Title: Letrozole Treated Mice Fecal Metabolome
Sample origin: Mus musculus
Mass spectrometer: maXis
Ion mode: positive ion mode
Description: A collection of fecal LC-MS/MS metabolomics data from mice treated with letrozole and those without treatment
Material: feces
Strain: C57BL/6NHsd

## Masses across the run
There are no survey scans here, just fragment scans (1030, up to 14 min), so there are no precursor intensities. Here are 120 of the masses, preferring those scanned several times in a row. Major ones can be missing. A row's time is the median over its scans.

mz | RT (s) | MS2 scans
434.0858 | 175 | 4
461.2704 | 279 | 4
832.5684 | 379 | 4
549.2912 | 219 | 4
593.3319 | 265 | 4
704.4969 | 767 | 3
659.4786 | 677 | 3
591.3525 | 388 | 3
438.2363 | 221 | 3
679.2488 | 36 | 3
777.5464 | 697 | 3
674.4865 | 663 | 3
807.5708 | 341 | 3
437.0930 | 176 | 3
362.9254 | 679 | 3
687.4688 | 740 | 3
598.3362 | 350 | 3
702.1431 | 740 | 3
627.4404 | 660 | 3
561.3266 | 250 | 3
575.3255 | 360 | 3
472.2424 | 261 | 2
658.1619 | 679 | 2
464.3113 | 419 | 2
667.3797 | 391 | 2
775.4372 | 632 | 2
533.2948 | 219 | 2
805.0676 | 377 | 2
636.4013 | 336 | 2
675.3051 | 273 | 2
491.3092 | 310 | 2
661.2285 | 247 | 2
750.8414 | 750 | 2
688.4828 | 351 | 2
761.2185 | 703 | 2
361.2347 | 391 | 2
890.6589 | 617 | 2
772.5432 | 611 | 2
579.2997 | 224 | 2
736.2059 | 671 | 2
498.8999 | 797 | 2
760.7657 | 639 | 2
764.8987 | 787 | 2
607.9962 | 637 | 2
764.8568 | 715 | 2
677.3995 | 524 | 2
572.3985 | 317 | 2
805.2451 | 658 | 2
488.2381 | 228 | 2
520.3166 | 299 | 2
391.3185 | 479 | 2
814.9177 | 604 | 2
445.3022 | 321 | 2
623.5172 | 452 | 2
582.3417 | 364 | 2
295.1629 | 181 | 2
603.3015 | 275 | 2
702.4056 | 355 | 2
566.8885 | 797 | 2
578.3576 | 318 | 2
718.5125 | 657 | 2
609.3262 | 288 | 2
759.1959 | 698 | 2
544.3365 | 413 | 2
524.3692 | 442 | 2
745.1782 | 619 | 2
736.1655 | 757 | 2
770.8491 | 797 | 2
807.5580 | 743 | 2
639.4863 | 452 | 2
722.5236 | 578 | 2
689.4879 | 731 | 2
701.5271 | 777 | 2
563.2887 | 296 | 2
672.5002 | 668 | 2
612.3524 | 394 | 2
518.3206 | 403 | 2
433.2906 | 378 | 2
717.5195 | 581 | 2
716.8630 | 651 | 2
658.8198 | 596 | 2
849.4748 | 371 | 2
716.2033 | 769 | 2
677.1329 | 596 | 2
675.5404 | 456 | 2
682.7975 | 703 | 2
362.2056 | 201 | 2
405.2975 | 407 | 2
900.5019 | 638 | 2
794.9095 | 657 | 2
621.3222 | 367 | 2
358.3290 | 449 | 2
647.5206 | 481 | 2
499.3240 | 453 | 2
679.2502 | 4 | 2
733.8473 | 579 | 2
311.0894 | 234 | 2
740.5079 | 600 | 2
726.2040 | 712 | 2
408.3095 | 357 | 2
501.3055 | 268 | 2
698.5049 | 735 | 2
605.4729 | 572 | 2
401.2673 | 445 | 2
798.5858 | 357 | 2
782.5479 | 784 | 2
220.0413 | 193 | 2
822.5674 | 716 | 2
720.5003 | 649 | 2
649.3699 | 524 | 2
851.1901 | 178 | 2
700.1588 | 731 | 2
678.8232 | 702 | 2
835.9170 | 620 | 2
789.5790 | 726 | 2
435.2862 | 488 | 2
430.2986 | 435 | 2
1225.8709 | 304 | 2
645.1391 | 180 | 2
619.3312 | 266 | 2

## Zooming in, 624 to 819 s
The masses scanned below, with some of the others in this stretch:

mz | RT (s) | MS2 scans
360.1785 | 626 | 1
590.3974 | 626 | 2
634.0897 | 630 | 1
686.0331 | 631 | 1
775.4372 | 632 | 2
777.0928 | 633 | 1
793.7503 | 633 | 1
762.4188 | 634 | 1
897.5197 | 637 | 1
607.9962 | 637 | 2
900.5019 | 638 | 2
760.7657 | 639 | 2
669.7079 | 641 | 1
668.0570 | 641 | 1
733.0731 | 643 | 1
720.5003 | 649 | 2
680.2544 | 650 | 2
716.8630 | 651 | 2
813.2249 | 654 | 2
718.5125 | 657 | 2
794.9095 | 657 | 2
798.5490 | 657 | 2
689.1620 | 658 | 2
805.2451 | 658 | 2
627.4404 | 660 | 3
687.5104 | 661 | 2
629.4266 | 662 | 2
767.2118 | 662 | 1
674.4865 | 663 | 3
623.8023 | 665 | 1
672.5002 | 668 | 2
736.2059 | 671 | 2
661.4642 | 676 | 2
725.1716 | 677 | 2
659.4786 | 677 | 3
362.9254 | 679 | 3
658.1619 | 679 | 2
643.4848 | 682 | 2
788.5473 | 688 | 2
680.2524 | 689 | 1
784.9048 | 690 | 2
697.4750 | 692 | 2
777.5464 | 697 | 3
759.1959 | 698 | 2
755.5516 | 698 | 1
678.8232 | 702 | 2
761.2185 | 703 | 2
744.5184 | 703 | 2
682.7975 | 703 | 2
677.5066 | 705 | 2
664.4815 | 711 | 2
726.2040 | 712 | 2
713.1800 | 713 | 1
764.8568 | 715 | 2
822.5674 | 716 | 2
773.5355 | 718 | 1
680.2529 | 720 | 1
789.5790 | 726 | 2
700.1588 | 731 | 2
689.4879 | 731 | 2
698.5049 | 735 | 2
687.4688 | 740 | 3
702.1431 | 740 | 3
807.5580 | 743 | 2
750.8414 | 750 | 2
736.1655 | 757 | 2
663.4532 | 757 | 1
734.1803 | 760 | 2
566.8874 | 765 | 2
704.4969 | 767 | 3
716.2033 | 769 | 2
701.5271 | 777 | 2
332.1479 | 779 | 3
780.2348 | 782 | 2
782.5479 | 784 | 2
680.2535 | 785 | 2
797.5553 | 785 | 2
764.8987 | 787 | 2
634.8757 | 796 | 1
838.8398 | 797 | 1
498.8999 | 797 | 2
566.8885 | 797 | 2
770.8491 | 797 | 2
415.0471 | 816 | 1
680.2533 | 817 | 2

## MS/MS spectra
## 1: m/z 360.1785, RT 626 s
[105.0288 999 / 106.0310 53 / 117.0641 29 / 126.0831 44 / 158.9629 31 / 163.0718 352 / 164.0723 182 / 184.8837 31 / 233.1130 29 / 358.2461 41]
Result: Tentative composition C20H26NO5+. This spectrum alone may not be enough to confirm it. Some main peaks are unassigned, so the spectrum may be mixed.

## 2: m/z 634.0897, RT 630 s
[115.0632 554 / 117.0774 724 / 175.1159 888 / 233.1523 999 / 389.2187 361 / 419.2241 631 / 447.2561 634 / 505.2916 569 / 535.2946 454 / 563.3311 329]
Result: Not annotated.

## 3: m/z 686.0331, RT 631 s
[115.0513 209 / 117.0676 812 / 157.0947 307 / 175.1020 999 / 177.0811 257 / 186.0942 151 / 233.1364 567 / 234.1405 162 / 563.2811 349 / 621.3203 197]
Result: Unknown.

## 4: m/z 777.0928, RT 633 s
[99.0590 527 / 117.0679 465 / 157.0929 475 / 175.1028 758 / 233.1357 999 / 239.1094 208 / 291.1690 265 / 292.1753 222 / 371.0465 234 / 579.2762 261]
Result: Tentative composition C36H25O20+. This scan alone may not settle the call. Some main peaks are unassigned, so the spectrum may be mixed.

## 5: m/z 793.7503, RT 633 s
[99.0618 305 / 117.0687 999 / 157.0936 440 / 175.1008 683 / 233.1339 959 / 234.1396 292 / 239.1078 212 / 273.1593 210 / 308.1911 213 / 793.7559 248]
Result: Low-mass fragments fit 117.0687 C9H9+.

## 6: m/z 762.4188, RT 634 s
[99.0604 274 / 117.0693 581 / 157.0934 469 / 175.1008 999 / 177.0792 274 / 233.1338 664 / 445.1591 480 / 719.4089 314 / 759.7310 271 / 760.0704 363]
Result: Mass differences fit HNCO to 719.4089. Low-mass fragments fit 117.0693 C9H9+.

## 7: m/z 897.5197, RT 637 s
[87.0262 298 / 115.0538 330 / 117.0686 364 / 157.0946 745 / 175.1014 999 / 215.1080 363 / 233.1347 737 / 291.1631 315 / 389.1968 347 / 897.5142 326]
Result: Low-mass fragments fit 117.0686 C9H9+, 115.0538 C9H7+.

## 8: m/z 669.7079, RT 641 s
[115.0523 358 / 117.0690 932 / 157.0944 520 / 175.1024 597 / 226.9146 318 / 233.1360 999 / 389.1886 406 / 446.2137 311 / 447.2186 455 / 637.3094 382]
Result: Low-mass fragments fit 117.0690 C9H9+, 115.0523 C9H7+.

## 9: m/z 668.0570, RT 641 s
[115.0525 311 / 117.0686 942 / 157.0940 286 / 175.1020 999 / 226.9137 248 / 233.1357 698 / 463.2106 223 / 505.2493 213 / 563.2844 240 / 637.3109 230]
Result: Low-mass fragments fit 117.0686 C9H9+, 115.0525 C9H7+.

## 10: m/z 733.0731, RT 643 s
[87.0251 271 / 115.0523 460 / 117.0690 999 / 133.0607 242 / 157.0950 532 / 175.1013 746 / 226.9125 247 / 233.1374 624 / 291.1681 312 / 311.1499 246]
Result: Low-mass fragments fit 117.0690 C9H9+, 115.0523 C9H7+.

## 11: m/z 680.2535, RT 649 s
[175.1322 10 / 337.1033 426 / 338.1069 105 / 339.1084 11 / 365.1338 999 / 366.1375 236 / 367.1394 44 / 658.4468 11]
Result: Candidate ion formulas, none certain: C32H42NO15+, score 0.33.

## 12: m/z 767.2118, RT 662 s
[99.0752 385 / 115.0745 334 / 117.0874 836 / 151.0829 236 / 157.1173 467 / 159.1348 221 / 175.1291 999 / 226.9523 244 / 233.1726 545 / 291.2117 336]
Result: Low-mass fragments fit 115.0745 C6H11O2+.

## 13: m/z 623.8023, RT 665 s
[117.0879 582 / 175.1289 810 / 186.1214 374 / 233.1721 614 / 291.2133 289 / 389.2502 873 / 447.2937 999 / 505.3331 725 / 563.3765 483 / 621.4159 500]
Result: No annotation.

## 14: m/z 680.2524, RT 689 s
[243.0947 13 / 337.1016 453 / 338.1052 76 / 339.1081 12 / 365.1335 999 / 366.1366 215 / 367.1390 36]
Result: Candidate ion formulas, none certain: C32H42NO15+, score 0.32.

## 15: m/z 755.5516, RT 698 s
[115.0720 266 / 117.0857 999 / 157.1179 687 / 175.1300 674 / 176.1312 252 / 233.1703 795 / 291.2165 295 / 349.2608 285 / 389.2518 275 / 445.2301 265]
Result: Tentative composition C39H79O13+. This scan alone may not settle the call. Some main peaks are unassigned, so the spectrum may be mixed.

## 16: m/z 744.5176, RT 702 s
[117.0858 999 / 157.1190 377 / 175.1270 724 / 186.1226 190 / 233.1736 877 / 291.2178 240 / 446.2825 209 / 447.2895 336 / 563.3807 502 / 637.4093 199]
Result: No annotation.

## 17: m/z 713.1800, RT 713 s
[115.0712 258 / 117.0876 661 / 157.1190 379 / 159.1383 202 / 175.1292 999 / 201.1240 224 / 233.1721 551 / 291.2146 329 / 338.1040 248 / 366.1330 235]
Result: Not annotated.

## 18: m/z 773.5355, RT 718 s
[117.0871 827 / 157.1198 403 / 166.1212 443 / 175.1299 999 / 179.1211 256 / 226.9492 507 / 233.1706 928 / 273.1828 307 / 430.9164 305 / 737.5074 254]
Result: Mass differences fit 2 H2O to 737.5074.

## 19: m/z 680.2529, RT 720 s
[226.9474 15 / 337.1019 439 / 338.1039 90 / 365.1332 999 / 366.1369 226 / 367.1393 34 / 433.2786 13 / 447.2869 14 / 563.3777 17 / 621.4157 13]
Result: Candidate ion formulas, none certain: C32H42NO15+, score 0.32.

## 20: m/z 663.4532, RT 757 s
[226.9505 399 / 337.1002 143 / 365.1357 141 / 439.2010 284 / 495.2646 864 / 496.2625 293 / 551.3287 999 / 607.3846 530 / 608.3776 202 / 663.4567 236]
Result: Mass differences fit C4H8 to 607.3846. C42H64O4P+; most likely C42H63O4P as [M+H]+. No structure assigned.

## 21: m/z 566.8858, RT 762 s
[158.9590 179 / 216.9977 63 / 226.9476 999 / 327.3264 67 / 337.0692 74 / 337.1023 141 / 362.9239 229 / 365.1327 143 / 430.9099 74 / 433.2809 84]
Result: Reads as salt cluster ion. This scan alone may not settle the call.

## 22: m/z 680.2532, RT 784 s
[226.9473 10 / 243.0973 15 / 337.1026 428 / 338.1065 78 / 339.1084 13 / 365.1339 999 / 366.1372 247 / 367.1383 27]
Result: Candidate ion formulas, none certain: C32H42NO15+, score 0.34.

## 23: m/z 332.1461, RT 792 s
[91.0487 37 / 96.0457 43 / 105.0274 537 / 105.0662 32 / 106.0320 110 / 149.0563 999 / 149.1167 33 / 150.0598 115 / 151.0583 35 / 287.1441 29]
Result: Tentative composition C18H22NO5+. Another ion of the same compound would help confirm this. Some main peaks are unassigned, so the spectrum may be mixed.

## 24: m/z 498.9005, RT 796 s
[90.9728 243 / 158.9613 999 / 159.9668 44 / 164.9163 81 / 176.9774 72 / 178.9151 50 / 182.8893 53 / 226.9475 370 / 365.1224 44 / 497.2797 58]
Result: Reads as salt cluster ion.

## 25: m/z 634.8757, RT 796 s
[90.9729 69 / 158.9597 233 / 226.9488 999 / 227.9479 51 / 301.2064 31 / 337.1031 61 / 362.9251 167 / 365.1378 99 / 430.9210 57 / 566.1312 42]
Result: Reads as salt cluster ion.

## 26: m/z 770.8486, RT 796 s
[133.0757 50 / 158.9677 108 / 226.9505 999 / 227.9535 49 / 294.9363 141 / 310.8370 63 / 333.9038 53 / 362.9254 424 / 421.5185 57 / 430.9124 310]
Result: Reads as salt cluster ion. This scan alone may not settle the call.

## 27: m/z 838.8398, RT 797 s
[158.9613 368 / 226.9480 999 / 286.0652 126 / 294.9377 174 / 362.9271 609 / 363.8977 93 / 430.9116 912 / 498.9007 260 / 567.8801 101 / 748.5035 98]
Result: Reads as salt cluster ion. This scan alone may not settle the call.

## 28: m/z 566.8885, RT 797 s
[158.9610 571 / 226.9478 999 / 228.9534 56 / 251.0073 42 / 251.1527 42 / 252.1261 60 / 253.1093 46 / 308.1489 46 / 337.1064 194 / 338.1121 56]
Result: Reads as salt cluster ion.

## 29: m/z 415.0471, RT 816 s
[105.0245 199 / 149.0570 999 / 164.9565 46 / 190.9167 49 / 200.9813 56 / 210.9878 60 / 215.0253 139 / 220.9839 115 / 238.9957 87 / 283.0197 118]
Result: Tentative composition C15H16ClN4O6S+.
Structure candidates for C15H15ClN4O6S [M+H]+, most likely first:
CCOC(=O)c1ccccc1S(=O)(=O)NC(=O)Nc1nc(Cl)cc(OC)n1 (0.46)
not listed (0.54)

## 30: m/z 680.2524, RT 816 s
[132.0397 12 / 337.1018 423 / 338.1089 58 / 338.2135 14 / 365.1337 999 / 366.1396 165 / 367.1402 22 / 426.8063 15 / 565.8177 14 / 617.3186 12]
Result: Candidate ion formulas, none certain: C32H42NO15+, score 0.30.

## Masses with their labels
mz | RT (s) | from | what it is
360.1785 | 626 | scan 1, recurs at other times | tentatively C20H26NO5+ (the spectrum may be mixed) (perhaps background, or a peak's tail)
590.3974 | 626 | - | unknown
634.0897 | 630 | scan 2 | unknown
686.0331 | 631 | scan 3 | unknown
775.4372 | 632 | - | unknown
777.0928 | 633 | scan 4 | tentatively C36H25O20+ (the spectrum may be mixed)
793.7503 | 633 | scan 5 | unknown
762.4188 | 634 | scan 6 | unknown
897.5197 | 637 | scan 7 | unknown
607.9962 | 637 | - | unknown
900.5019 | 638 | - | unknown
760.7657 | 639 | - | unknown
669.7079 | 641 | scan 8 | unknown
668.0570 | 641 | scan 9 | unknown
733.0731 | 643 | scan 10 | unknown
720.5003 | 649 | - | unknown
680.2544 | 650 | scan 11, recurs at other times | unknown (perhaps background, or a peak's tail)
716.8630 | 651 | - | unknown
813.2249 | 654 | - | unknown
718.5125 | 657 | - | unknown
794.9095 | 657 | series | probably a PEG-type polymer or detergent, one of a series 44.026 Da apart in neutral mass
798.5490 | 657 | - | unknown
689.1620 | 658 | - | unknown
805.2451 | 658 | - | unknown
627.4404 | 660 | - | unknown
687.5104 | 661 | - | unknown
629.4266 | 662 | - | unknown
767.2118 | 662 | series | probably a PEG-type polymer or detergent, one of a series 44.026 Da apart in neutral mass
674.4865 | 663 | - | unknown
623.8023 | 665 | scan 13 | unknown
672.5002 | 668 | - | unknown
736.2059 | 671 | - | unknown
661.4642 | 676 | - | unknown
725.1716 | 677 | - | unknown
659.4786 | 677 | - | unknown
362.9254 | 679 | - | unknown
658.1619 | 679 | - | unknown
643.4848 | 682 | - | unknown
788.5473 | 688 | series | probably a PEG-type polymer or detergent, one of a series 44.026 Da apart in neutral mass
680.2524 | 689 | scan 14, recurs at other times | unknown (perhaps background, or a peak's tail)
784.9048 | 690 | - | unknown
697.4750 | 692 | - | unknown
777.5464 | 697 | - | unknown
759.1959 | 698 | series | probably a PEG-type polymer or detergent, one of a series 44.026 Da apart in neutral mass
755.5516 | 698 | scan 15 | tentatively C39H79O13+ (the spectrum may be mixed)
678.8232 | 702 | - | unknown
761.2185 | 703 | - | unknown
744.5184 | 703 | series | probably a PEG-type polymer or detergent, one of a series 44.026 Da apart in neutral mass
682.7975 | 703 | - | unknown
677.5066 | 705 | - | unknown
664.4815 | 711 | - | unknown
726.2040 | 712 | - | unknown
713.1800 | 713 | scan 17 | unknown
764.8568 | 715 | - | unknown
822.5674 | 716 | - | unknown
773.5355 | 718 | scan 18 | unknown
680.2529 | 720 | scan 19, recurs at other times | unknown (perhaps background, or a peak's tail)
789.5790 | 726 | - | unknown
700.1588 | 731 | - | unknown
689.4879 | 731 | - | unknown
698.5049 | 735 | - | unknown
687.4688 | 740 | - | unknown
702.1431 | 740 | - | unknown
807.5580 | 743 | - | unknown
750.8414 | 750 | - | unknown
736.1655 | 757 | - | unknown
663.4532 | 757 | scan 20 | probably C42H63O4P [M+H]+
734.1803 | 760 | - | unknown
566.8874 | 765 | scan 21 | probably a salt cluster ion
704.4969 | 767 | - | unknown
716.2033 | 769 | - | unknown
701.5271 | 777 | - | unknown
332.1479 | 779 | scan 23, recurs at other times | tentatively C18H22NO5+ (the spectrum may be mixed) (perhaps background, or a peak's tail)
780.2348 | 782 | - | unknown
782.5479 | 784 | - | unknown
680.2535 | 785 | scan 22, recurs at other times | unknown (perhaps background, or a peak's tail)
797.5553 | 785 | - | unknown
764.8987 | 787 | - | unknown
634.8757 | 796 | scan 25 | probably a salt cluster ion
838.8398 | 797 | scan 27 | probably a salt cluster ion
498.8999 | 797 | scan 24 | probably a salt cluster ion
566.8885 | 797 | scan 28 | probably a salt cluster ion
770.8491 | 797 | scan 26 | probably a salt cluster ion
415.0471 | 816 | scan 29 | tentatively C15H16ClN4O6S+
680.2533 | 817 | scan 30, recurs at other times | unknown (perhaps background, or a peak's tail)